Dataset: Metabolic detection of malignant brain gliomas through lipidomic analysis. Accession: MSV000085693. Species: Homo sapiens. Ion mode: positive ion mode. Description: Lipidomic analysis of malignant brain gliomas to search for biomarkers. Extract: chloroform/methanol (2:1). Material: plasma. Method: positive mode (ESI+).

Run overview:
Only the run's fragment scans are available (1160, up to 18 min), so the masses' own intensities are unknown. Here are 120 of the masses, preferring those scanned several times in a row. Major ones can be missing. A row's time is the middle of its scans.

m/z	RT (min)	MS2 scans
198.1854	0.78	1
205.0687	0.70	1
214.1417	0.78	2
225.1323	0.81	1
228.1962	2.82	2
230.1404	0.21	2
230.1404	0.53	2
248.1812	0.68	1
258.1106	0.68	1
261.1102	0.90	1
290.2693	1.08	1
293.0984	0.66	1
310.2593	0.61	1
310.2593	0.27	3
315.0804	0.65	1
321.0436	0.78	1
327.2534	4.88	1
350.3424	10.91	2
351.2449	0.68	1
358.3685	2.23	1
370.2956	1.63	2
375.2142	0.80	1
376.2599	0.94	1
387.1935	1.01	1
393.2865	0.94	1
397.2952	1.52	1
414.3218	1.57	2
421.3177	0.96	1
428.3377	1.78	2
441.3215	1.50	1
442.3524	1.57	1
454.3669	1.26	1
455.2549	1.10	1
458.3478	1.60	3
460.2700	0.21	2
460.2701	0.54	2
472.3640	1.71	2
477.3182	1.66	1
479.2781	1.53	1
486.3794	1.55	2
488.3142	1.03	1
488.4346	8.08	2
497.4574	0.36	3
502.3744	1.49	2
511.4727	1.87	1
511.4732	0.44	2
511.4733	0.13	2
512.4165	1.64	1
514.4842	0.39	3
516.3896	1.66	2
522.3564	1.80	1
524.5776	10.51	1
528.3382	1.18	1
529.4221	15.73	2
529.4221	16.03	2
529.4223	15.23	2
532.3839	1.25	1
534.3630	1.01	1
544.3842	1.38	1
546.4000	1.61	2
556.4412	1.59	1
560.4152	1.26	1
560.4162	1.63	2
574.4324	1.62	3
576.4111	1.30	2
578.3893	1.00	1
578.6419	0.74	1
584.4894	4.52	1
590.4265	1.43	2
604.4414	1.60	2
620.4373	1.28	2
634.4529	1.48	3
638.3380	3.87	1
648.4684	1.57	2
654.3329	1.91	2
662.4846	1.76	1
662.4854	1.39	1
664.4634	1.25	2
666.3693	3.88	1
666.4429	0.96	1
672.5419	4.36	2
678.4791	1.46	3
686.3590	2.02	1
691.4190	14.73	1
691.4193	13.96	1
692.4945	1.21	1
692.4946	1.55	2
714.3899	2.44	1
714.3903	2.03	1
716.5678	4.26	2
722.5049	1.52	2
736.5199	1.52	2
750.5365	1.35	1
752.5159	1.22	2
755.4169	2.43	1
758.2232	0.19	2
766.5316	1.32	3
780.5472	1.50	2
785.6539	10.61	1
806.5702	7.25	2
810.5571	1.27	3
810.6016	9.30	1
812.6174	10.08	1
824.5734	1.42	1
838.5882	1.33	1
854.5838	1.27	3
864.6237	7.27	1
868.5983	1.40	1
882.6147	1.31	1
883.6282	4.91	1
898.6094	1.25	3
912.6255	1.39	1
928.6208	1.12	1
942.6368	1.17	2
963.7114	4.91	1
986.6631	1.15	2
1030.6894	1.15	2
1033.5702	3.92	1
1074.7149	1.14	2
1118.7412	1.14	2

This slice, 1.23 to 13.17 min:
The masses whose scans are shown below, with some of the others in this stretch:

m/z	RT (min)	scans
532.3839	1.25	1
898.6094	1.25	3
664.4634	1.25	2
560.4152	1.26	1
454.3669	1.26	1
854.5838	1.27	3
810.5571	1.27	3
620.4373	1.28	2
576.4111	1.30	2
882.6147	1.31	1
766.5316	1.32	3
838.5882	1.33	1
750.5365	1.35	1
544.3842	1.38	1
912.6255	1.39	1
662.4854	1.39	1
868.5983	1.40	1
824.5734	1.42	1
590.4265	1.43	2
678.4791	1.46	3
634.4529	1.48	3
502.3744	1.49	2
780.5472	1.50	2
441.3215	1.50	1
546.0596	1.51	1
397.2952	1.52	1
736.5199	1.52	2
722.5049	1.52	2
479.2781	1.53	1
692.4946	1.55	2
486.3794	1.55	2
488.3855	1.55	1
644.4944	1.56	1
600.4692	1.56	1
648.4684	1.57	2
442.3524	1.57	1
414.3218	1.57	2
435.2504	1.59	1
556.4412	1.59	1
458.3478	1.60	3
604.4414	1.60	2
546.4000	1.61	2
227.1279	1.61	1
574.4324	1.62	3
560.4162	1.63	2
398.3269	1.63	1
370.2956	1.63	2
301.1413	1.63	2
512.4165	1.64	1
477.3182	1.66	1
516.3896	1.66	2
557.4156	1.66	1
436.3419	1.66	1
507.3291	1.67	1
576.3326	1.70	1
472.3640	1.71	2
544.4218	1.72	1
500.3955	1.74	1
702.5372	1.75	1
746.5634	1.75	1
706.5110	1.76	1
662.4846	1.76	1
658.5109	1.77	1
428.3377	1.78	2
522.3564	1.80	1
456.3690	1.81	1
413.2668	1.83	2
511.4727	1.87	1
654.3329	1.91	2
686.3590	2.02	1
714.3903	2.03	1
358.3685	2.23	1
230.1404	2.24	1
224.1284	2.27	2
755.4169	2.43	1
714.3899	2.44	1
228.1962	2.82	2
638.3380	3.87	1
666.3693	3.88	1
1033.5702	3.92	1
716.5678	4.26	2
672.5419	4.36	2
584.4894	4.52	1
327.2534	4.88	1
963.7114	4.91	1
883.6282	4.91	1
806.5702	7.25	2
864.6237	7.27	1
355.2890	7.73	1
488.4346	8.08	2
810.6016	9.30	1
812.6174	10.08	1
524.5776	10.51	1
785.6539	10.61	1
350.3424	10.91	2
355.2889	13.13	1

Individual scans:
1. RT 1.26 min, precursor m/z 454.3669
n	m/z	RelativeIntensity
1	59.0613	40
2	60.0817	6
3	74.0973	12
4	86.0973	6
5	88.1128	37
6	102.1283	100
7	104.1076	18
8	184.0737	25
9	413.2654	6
Fragments with one fitting formula: 104.1076 C5H14NO+, 102.1283 C6H16N+, 88.1128 C5H14N+, 86.0973 C5H12N+, 74.0973 C4H12N+, 60.0817 C3H10N+, 59.0613 C2H7N2+. Possible markers: 104.1076 (choline). No confident formula. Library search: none.

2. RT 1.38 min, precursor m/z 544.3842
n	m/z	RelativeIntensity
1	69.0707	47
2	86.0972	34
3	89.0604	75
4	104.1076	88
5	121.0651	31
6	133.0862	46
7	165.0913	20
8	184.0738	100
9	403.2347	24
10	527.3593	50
Neutral losses: NH3 to 527.3593. Fragments with one fitting formula: 133.0862 C6H13O3+, 121.0651 C8H9O+, 104.1076 C5H14NO+, 89.0604 C4H9O2+, 86.0972 C5H12N+, 69.0707 C5H9+. Possible markers: 133.0862 (polyethylene glycol unit), 104.1076 (choline), 89.0604 (polyethylene glycol unit). No confident formula. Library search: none.

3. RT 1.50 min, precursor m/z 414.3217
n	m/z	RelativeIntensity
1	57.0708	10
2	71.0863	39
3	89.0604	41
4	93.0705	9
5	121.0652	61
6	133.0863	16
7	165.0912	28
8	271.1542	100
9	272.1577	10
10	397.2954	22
C23H44NO5+; most likely C23H40O5 as [M+NH4]+. No structure assigned.
Peak assignments: 57.0708 C4H9+; 71.0863 C5H11+; 93.0705 C7H9+; 121.0652 C8H9O+; 165.0912 C10H13O2+; 271.1542 C14H23O5+ loss of C9H21N; 397.2954 C23H41O5+ loss of NH3

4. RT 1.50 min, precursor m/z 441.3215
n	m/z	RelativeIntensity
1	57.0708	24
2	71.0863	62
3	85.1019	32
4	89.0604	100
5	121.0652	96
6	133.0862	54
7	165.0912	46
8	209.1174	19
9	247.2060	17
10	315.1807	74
[M+H]+ of C25H44O6; a weak lead is CCCCCCC(C)(C)c1ccc(OCCOCCOCCOCCOCCO)cc1 or something close to it.
Peak assignments: 57.0708 C4H9+; 71.0863 C5H11+; 85.1019 C6H13+; 121.0652 C8H9O+; 165.0912 C10H13O2+; 209.1174 C12H17O3+; 247.2060 C17H27O+ loss of C8H18O5; 315.1807 C16H27O6+ loss of C9H18
Candidates for C25H44O6 [M+H]+, with the chance of each: CCCCCCC(C)(C)c1ccc(OCCOCCOCCOCCOCCO)cc1 (0.19); CCCCCCCCCc1ccc(OCCOCCOCCOCCOCCO)cc1 (0.13); none of these (0.68)

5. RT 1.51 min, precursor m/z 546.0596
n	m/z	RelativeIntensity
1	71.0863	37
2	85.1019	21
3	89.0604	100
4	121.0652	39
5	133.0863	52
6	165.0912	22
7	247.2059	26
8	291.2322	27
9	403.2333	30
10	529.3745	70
Fragments with one fitting formula: 133.0863 C6H13O3+, 121.0652 C8H9O+, 89.0604 C4H9O2+, 85.1019 C6H13+, 71.0863 C5H11+. Possible markers: 133.0863 (polyethylene glycol unit), 89.0604 (polyethylene glycol unit). No confident formula. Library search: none.

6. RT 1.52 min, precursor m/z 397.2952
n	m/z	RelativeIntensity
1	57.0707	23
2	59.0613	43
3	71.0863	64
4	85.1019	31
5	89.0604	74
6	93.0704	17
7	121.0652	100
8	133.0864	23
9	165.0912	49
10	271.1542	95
Comes out with scan 3, and together they fit one molecule, C23H40O5, as [M+NH4]+ there and [M+H]+ here. So this ion is probably C23H41O5+.
Peak assignments: 57.0707 C4H9+; 71.0863 C5H11+; 85.1019 C6H13+; 93.0704 C7H9+; 121.0652 C8H9O+; 165.0912 C10H13O2+; 271.1542 C14H23O5+ loss of C9H18
Candidates for C23H40O5 [M+H]+, with the chance of each: CCCCCCC(C)(C)c1ccc(OCCOCCOCCOCCO)cc1 (0.08); nonoxynol 4, CCCCCCCCCc1ccc(OCCOCCOCCOCCO)cc1 (0.07); none of these (0.85)

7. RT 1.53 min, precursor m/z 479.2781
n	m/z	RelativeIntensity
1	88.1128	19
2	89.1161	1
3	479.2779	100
Appears at about the same time as scan 4, and the two masses fit one molecule, C25H44O6, as [M+H]+ there and [M+K]+ here. That would make the ion C25H44KO6+.

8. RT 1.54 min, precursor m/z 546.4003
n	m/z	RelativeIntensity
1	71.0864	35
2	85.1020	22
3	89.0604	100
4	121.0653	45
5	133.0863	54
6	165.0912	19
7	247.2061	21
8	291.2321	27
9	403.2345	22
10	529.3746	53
[M+NH4]+ of C29H52O8; a weak lead is CCCCCCCCCc1ccc(OCCOCCOCCOCCOCCOCCOCCO)cc1 or something close to it. Likely class: Benzene and substituted derivatives.
Peak assignments: 71.0864 C5H11+; 85.1020 C6H13+; 121.0653 C8H9O+; 165.0912 C10H13O2+; 247.2061 C17H27O+; 291.2321 C19H31O2+; 403.2345 C20H35O8+ loss of C9H21N; 529.3746 C29H53O8+ loss of NH3
Candidates for C29H52O8 [M+NH4]+, with the chance of each: CCCCCCCCCc1ccc(OCCOCCOCCOCCOCCOCCOCCO)cc1 (0.22); CCCCCCC(C)(C)c1ccc(OCCOCCOCCOCCOCCOCCOCCO)cc1 (0.18); none of these (0.60)

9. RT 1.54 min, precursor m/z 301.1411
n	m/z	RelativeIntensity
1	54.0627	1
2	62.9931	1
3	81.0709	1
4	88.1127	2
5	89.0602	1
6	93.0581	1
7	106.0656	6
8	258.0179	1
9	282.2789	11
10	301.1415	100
Ion formula probably C16H22NaO4+. A better scan would help confirm this.

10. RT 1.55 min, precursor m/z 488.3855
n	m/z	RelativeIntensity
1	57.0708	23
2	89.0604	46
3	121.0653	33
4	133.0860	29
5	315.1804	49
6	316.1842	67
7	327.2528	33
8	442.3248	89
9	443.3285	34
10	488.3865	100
Fragments with one fitting formula: 121.0653 C8H9O+, 89.0604 C4H9O2+, 57.0708 C4H9+. Possible markers: 89.0604 (polyethylene glycol unit). No confident formula. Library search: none.

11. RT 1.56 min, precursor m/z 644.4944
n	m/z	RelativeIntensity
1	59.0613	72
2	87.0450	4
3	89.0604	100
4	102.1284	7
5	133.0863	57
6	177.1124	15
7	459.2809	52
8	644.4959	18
C32H70NO11+; most likely C32H66O11 as [M+NH4]+. No structure assigned. Likely class: Organooxygen compounds.
Peak assignments: 89.0604 C4H9O2+; 133.0863 C6H13O3+; 177.1124 C8H17O4+; 459.2809 C20H43O11+ loss of C12H27N; 644.4959 C32H70NO11+ (precursor)
Candidates for C32H66O11 [M+NH4]+, with the chance of each: CCCCCCCCCCCCOCCOCCOCCOCCOCCOCCOCCOCCOCCOCCO (0.37); CC(C)CC(C)CC(CC(C)C)OCCOCCOCCOCCOCCOCCOCCOCCOCCOCCO (0.06); CCCCCCCCCCC(C)OCCOCCOCCOCCOCCOCCOCCOCCOCCOCCO (in silico) (0.04); none of these (0.53)

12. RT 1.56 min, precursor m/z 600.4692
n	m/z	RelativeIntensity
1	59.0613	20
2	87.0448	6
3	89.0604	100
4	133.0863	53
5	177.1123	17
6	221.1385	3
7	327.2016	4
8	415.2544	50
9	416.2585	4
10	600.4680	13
[M+NH4]+ of C30H62O10; probably Polidocanol, CCCCCCCCCCCCOCCOCCOCCOCCOCCOCCOCCOCCOCCO or a near isomer. Likely class: Organooxygen compounds.
Peak assignments: 87.0448 C4H7O2+; 89.0604 C4H9O2+; 133.0863 C6H13O3+; 177.1123 C8H17O4+; 415.2544 C18H39O10+ loss of C12H27N; 600.4680 C30H66NO10+ (precursor)

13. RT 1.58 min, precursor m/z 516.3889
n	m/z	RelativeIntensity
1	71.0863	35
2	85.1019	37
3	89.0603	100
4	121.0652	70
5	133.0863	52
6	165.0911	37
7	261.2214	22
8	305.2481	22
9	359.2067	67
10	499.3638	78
[M+NH4]+ of C28H50O7; a weak lead is CCCCCCCCCCc1ccc(OCCOCCOCCOCCOCCOCCO)cc1 or something close to it.
Peak assignments: 71.0863 C5H11+; 85.1019 C6H13+; 121.0652 C8H9O+; 165.0911 C10H13O2+; 261.2214 C18H29O+; 359.2067 C18H31O7+ loss of C10H23N; 499.3638 C28H51O7+ loss of NH3
Candidates for C28H50O7 [M+NH4]+, with the chance of each: CCCCCCCCCCc1ccc(OCCOCCOCCOCCOCCOCCO)cc1 (0.30); CCCCCCCC(C)(C)c1ccc(OCCOCCOCCOCCOCCOCCO)cc1 (in silico) (0.03); none of these (0.67)

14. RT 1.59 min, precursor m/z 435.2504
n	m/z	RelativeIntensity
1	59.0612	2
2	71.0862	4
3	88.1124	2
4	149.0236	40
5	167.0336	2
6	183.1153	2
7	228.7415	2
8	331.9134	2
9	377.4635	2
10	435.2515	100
Appears at about the same time as scan 3, and the two masses fit one molecule, C23H40O5, as [M+NH4]+ there and [M+K]+ here. Going by this scan only: Fragments with one fitting formula: 88.1124 C5H14N+, 71.0862 C5H11+, 59.0612 C2H7N2+. No confident formula. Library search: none.

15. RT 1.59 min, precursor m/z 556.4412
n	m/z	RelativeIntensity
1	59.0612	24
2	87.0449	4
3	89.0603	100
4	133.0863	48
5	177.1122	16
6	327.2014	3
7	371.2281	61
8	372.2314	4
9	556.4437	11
[M+NH4]+ of C28H58O9; probably Octaethylene glycol monododecyl ether, CCCCCCCCCCCCOCCOCCOCCOCCOCCOCCOCCOCCO or a near isomer.
Peak assignments: 87.0449 C4H7O2+; 89.0603 C4H9O2+; 133.0863 C6H13O3+; 177.1122 C8H17O4+; 371.2281 C16H35O9+ loss of C12H27N; 556.4437 C28H62NO9+ (precursor)

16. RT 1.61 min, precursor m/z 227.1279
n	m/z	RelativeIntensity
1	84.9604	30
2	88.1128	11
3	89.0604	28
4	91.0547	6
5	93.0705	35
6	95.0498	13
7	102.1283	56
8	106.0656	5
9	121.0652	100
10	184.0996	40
[M+H]+ of C12H18O4; best candidate, uncertain: 2-[2-(2-phenoxyethoxy)ethoxy]ethanol, OCCOCCOCCOc1ccccc1.
Peak assignments: 89.0604 C4H9O2+ loss of C8H10O2; 91.0547 C7H7+ loss of C5H12O4; 93.0705 C7H9+ loss of C5H10O4; 95.0498 C6H7O+ loss of C6H12O3; 121.0652 C8H9O+ loss of C4H10O3
Candidates for C12H18O4 [M+H]+, with the chance of each: 2-[2-(2-phenoxyethoxy)ethoxy]ethanol, OCCOCCOCCOc1ccccc1 (0.54); none of these (0.46)

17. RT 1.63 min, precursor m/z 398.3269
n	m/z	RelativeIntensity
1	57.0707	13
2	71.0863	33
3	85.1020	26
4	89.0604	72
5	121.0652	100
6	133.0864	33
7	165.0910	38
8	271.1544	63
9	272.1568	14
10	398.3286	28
C23H44NO4+; most likely C23H40O4 as [M+NH4]+. No structure assigned. Likely class: Phenol ethers.
Peak assignments: 57.0707 C4H9+; 71.0863 C5H11+; 85.1020 C6H13+; 121.0652 C8H9O+; 165.0910 C10H13O2+; 398.3286 C23H44NO4+ (precursor)

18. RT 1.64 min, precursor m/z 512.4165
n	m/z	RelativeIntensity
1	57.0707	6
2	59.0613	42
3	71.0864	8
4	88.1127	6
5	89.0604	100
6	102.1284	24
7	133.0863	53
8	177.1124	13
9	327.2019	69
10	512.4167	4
Ion formula probably C26H58NO8+. Likely class: Organooxygen compounds.
Peak assignments: 57.0707 C4H9+; 71.0864 C5H11+; 89.0604 C4H9O2+; 133.0863 C6H13O3+; 177.1124 C8H17O4+; 327.2019 C14H31O8+ loss of C12H27N; 512.4167 C26H58NO8+ (precursor)

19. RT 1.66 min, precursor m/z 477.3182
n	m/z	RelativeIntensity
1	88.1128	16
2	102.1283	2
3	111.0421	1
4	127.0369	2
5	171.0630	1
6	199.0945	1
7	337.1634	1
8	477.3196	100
Ion formula probably C26H46NaO6+. This ion alone may not settle the call.

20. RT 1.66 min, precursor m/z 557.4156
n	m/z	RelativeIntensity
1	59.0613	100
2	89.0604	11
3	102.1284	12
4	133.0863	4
Ion formula probably C30H57N2O7+. This ion alone may not settle the call.
Peak assignments: 59.0613 C2H7N2+; 102.1284 C6H16N+

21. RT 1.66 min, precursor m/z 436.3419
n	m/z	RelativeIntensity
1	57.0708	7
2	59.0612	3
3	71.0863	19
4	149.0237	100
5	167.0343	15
C26H46NO4+; most likely C26H42O4 as [M+NH4]+. No structure assigned. Likely class: Benzene and substituted derivatives.
Peak assignments: 57.0708 C4H9+; 71.0863 C5H11+; 149.0237 C8H5O3+; 167.0343 C8H7O4+
Candidates for C26H42O4 [M+NH4]+, with the chance of each: Dinonyl phthalate, CCCCCCCCCOC(=O)c1ccccc1C(=O)OCCCCCCCCC (0.11); Octyl decyl phthalate, CCCCCCCCCCOC(=O)c1ccccc1C(=O)OCCCCCCCC (0.05); 1-O-heptyl 2-O-undecyl benzene-1,2-dicarboxylate, CCCCCCCCCCCOC(=O)c1ccccc1C(=O)OCCCCCCC (0.04); bis(2-ethylheptyl) benzene-1,2-dicarboxylate, CCCCCC(CC)COC(=O)c1ccccc1C(=O)OCC(CC)CCCCC (0.03); none of these (0.77)

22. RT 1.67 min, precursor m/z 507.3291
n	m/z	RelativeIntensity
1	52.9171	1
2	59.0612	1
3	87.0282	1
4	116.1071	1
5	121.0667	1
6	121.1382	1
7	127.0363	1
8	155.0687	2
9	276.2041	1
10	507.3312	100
Composition C27H48NaO7+; not identified further. A better scan would help confirm this.

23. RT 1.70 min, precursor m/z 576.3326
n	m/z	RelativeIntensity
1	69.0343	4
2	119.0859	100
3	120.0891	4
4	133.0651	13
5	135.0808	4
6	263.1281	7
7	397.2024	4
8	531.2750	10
Neutral losses: C2H7N to 531.2750. Tentative formulas, best first: C35H46NO6+, score 0.68. Under C35H46NO6+: fragment formulas: 531.2750 C33H39O6+, 397.2024 C24H29O5+, 263.1281 C15H19O4+, 133.0651 C9H9O+, 119.0859 C9H11+. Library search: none.

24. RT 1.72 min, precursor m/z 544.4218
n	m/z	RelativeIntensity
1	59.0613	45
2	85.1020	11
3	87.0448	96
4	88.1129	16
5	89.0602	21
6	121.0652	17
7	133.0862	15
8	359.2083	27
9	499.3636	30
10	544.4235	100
C30H58NO7+; most likely C30H54O7 as [M+NH4]+. No structure assigned.
Peak assignments: 85.1020 C6H13+; 87.0448 C4H7O2+; 121.0652 C8H9O+; 359.2083 C18H31O7+ loss of C12H27N; 499.3636 C28H51O7+ loss of C2H7N; 544.4235 C30H58NO7+ (precursor)

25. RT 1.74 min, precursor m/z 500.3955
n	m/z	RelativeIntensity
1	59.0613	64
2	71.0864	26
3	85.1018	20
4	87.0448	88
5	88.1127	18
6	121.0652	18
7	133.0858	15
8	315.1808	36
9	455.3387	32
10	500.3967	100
Ion formula probably C28H54NO6+. This spectrum alone may not be enough to confirm it.
Peak assignments: 71.0864 C5H11+; 85.1018 C6H13+; 87.0448 C4H7O2+; 121.0652 C8H9O+; 315.1808 C16H27O6+ loss of C12H27N; 455.3387 C26H47O6+ loss of C2H7N; 500.3967 C28H54NO6+ (precursor)

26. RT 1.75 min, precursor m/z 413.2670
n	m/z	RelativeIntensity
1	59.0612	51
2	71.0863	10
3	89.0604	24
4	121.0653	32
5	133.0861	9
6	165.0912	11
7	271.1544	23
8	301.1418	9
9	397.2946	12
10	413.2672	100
Fragments with one fitting formula: 121.0653 C8H9O+, 89.0604 C4H9O2+, 71.0863 C5H11+, 59.0612 C2H7N2+. Possible markers: 89.0604 (polyethylene glycol unit). No confident formula. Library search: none.

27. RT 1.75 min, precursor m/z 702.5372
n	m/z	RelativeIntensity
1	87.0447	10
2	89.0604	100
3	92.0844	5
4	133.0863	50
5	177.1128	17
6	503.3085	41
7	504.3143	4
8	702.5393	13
Ion formula probably C35H76NO12+.
Peak assignments: 87.0447 C4H7O2+; 89.0604 C4H9O2+; 133.0863 C6H13O3+; 177.1128 C8H17O4+; 503.3085 C22H47O12+ loss of C13H29N; 702.5393 C35H76NO12+ (precursor)
Candidates for C35H72O12 [M+NH4]+, with the chance of each: CCCCCCCCCCCCCOCCOCCOCCOCCOCCOCCOCCOCCOCCOCCOCCO (0.41); none of these (0.59)

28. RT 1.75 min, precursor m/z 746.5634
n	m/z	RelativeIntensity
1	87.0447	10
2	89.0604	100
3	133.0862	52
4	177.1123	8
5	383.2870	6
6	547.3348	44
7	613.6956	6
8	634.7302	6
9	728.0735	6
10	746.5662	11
Ion formula probably C37H80NO13+. Likely class: Organooxygen compounds.
Peak assignments: 87.0447 C4H7O2+; 89.0604 C4H9O2+; 133.0862 C6H13O3+; 177.1123 C8H17O4+; 547.3348 C24H51O13+ loss of C13H29N; 746.5662 C37H80NO13+ (precursor)
Candidates for C37H76O13 [M+NH4]+, with the chance of each: CCCCCCCCCCCCCOCCOCCOCCOCCOCCOCCOCCOCCOCCOCCOCCOCCO (0.16); CCCCCCCCCCCC(C)OCCOCCOCCOCCOCCOCCOCCOCCOCCOCCOCCOCCO (in silico) (0.06); none of these (0.78)

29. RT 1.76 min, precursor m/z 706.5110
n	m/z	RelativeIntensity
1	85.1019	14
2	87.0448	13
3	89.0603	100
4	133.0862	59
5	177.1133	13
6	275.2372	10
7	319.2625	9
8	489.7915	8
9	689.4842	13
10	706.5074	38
C37H72NO11+; most likely C37H68O11 as [M+NH4]+. No structure assigned.
Peak assignments: 85.1019 C6H13+; 87.0448 C4H7O2+; 275.2372 C19H31O+; 689.4842 C37H69O11+ loss of NH3; 706.5074 C37H72NO11+ (precursor)
Candidates for C37H68O11 [M+NH4]+, with the chance of each: CCCCCCCCCCCc1ccc(OCCOCCOCCOCCOCCOCCOCCOCCOCCOCCO)cc1 (in silico) (0.15); none of these (0.85)

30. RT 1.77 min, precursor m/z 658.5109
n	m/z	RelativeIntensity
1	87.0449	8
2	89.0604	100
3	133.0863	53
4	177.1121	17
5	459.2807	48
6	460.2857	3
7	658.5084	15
C33H72NO11+; most likely C33H68O11 as [M+NH4]+. No structure assigned. Likely class: Organooxygen compounds.
Peak assignments: 87.0449 C4H7O2+; 89.0604 C4H9O2+; 133.0863 C6H13O3+; 177.1121 C8H17O4+; 459.2807 C20H43O11+ loss of C13H29N; 658.5084 C33H72NO11+ (precursor)
Candidates for C33H68O11 [M+NH4]+, with the chance of each: C13-Alcohol-10-ethoxylate, CCCCCCCCCCCCCOCCOCCOCCOCCOCCOCCOCCOCCOCCOCCO (0.23); CCCCCCCCCCCC(C)OCCOCCOCCOCCOCCOCCOCCOCCOCCOCCO (0.20); CC(C)CCCCCCCCCCOCCOCCOCCOCCOCCOCCOCCOCCOCCOCCO (0.05); none of these (0.52)

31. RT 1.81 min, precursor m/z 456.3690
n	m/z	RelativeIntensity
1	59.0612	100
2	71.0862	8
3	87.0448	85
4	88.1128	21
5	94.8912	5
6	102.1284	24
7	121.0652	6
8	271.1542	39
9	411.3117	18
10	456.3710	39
Ion formula probably C26H50NO5+. A better scan would help confirm this.
Peak assignments: 71.0862 C5H11+; 87.0448 C4H7O2+; 88.1128 C5H14N+; 102.1284 C6H16N+; 121.0652 C8H9O+; 271.1542 C14H23O5+ loss of C12H27N; 411.3117 C24H43O5+ loss of C2H7N; 456.3710 C26H50NO5+ (precursor)
Candidates for C26H46O5 [M+NH4]+, with the chance of each: CCCCCCCCc1ccc(OCCOCCOCCOCCOCCCC)cc1 (0.12); none of these (0.88)

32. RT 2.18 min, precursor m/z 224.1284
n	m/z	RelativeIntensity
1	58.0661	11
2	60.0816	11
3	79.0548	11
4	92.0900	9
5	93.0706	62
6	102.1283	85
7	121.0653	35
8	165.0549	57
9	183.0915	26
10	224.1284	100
Composition C12H18NO3+; not identified further.
Peak assignments: 58.0661 C3H8N+ loss of C9H10O3; 60.0816 C3H10N+ loss of C9H8O3; 79.0548 C6H7+ loss of C6H11NO3; 93.0706 C7H9+ loss of C5H9NO3; 121.0653 C8H9O+ loss of C4H9NO2; 165.0549 C9H9O3+ loss of C3H9N; 224.1284 C12H18NO3+ (precursor)

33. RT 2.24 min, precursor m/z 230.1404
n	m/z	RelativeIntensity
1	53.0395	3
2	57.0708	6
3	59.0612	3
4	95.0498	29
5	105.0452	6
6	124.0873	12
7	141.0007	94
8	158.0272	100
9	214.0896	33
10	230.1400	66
Fragments with one fitting formula: 124.0873 C6H10N3+, 105.0452 C6H5N2+, 95.0498 C6H7O+. No confident formula. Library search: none.

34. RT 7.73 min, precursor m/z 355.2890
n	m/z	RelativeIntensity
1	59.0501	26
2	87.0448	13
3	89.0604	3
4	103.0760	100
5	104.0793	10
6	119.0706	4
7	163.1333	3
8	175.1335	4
C17H40NO6+; most likely C17H36O6 as [M+NH4]+. No structure assigned. The selected precursor is its M+1 isotope peak.

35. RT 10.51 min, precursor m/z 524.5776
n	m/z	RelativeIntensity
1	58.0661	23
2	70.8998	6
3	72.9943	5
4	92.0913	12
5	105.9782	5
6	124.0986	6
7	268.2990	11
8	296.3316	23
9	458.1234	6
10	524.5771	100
Ion formula probably C35H74NO+.

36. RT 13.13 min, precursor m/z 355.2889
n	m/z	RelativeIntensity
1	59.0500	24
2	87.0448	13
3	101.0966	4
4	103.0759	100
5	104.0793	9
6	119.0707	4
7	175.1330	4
C17H40NO6+; most likely C17H36O6 as [M+NH4]+. No structure assigned. The selected precursor is its M+1 isotope peak.

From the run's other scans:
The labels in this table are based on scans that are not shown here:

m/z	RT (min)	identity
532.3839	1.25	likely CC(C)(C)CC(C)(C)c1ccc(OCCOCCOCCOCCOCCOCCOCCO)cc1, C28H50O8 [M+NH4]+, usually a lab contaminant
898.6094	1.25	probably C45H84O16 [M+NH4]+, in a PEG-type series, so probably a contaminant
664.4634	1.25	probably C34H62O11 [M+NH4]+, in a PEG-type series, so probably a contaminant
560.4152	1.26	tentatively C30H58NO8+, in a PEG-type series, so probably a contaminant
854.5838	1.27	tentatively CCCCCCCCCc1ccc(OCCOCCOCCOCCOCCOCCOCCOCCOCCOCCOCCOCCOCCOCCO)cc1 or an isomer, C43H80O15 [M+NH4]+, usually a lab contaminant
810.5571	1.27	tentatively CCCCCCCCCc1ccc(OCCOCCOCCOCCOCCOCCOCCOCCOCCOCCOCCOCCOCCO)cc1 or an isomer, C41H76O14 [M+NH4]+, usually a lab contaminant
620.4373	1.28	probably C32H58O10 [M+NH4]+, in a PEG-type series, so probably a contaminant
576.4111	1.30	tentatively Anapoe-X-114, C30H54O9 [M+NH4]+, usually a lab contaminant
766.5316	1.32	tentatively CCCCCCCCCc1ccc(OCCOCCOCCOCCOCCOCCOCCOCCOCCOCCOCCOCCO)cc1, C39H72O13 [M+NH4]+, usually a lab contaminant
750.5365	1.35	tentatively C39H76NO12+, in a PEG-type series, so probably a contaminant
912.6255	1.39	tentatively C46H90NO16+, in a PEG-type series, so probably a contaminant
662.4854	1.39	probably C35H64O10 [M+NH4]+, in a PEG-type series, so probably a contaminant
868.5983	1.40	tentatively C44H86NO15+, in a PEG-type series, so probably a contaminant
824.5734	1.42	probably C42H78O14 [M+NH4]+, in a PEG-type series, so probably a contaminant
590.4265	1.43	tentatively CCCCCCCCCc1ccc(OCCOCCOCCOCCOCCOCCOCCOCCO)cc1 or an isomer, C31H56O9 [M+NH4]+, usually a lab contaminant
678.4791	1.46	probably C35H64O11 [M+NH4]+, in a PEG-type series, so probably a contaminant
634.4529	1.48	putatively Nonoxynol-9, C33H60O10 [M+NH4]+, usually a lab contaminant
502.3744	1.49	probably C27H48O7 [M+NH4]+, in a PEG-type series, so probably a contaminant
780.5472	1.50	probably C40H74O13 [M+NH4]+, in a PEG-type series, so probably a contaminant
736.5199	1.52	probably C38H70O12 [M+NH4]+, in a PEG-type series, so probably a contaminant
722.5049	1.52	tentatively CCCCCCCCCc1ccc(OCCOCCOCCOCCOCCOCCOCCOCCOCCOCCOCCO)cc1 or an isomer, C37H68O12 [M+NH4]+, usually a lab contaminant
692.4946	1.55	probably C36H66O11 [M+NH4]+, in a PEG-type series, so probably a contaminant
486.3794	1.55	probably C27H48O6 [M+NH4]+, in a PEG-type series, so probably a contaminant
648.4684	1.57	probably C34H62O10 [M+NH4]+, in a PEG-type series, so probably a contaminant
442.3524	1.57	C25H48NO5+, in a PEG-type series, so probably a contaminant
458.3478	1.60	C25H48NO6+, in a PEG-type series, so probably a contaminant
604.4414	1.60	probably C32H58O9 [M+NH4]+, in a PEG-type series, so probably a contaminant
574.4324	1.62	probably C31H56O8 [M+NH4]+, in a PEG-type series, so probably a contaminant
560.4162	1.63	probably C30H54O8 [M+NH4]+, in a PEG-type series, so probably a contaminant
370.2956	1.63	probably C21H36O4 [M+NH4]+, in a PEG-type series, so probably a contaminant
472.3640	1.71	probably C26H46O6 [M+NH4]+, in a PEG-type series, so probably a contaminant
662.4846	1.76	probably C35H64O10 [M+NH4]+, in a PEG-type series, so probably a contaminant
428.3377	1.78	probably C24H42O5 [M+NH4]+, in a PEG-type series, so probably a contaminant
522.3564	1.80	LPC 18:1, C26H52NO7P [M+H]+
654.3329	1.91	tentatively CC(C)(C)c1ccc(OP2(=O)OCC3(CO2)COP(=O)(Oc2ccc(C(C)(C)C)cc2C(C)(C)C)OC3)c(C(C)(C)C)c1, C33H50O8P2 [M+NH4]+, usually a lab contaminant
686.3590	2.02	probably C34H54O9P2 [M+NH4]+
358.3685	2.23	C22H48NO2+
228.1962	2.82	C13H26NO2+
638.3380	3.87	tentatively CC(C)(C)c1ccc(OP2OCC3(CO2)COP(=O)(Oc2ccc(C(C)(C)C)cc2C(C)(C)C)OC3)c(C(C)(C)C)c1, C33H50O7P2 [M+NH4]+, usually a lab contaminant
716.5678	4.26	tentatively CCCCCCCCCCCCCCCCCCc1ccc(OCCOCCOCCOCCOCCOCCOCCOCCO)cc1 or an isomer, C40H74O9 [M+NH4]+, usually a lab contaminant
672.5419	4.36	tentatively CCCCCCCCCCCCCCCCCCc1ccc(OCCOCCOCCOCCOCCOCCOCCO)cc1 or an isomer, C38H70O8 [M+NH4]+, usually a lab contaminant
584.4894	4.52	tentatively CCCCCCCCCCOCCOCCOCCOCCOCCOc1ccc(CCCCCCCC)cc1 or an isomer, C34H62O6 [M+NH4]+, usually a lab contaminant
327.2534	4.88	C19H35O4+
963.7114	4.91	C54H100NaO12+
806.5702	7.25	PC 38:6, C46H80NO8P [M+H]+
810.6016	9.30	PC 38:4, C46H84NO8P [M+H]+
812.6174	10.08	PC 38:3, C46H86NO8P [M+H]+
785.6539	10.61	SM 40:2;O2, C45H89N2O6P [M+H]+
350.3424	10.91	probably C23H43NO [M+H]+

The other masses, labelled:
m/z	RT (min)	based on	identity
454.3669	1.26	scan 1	unknown
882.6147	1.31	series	likely a PEG-type polymer or detergent, in a series 44.026 Da apart in neutral mass
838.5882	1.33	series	likely a PEG-type polymer or detergent, in a series 44.026 Da apart in neutral mass
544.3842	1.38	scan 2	unknown
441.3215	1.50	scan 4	tentatively CCCCCCC(C)(C)c1ccc(OCCOCCOCCOCCOCCO)cc1 or an isomer, C25H44O6 [M+H]+, usually a lab contaminant
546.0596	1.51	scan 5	unknown
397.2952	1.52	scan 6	probably C23H40O5 [M+H]+
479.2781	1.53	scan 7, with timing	probably [M+K]+ of the molecule that gives 441.3215 (tentatively CCCCCCC(C)(C)c1ccc(OCCOCCOCCOCCOCCO)cc1 or an isomer), usually a lab contaminant
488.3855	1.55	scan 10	unknown
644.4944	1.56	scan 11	probably C32H66O11 [M+NH4]+, in a PEG-type series, so probably a contaminant
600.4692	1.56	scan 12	likely Polidocanol or an isomer, C30H62O10 [M+NH4]+, usually a lab contaminant
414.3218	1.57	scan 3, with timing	probably [M+NH4]+ of the molecule that gives 397.2952 (C23H40O5)
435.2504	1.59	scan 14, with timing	probably [M+K]+ of the molecule that gives 397.2952 (C23H40O5)
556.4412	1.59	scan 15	likely Octaethylene glycol monododecyl ether or an isomer, C28H58O9 [M+NH4]+, usually a lab contaminant
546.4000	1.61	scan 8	tentatively CCCCCCCCCc1ccc(OCCOCCOCCOCCOCCOCCOCCO)cc1 or an isomer, C29H52O8 [M+NH4]+, usually a lab contaminant
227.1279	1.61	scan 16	tentatively 2-[2-(2-phenoxyethoxy)ethoxy]ethanol, C12H18O4 [M+H]+, usually a lab contaminant
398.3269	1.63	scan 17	probably C23H40O4 [M+NH4]+, in a PEG-type series, so probably a contaminant
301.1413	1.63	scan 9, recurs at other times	tentatively C16H22NaO4+ (perhaps background, or a peak's tail)
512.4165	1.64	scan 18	tentatively C26H58NO8+, in a PEG-type series, so probably a contaminant
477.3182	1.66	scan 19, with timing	probably [M+Na]+ of the molecule that gives 472.3640 (C26H46O6), in a PEG-type series, so probably a contaminant
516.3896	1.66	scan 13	tentatively CCCCCCCCCCc1ccc(OCCOCCOCCOCCOCCOCCO)cc1 or an isomer, C28H50O7 [M+NH4]+, usually a lab contaminant
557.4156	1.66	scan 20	tentatively C30H57N2O7+
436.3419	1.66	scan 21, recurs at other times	probably C26H42O4 [M+NH4]+ (perhaps background, or a peak's tail)
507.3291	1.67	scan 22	probably C27H48NaO7+
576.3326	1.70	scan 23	unknown
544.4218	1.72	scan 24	probably C30H54O7 [M+NH4]+
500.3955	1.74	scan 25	tentatively C28H54NO6+
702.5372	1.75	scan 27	tentatively C35H76NO12+
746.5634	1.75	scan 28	tentatively C37H80NO13+
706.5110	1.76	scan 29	probably C37H68O11 [M+NH4]+, in a PEG-type series, so probably a contaminant
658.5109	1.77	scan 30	probably C33H68O11 [M+NH4]+
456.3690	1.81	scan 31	tentatively C26H50NO5+
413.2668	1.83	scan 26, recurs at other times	unknown (perhaps background, or a peak's tail)
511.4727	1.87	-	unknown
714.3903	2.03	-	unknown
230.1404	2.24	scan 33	unknown
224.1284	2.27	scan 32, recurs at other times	C12H18NO3+ (perhaps background, or a peak's tail)
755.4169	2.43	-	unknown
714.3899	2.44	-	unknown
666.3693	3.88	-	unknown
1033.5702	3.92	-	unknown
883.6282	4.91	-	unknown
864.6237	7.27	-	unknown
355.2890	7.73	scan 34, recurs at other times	perhaps an isotope peak of C17H40NO6+ (perhaps background, or a peak's tail)
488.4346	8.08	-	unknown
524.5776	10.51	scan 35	tentatively C35H74NO+
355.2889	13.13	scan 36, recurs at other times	perhaps an isotope peak of C17H40NO6+ (perhaps background, or a peak's tail)

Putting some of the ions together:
- At 1.50 min, 2 masses probably come from one molecule, tentatively CCCCCCC(C)(C)c1ccc(OCCOCCOCCOCCOCCO)cc1 or an isomer (C25H44O6), usually a lab contaminant: 441.3215 [M+H]+ and 479.2781 [M+K]+.
- At 1.52 min, 3 masses probably come from one molecule, C23H40O5: 397.2952 [M+H]+, 414.3218 [M+NH4]+ and 435.2504 [M+K]+.
- At 1.71 min, 2 masses probably come from one molecule, C26H46O6, in a PEG-type series, so probably a contaminant: 472.3640 [M+NH4]+ and 477.3182 [M+Na]+.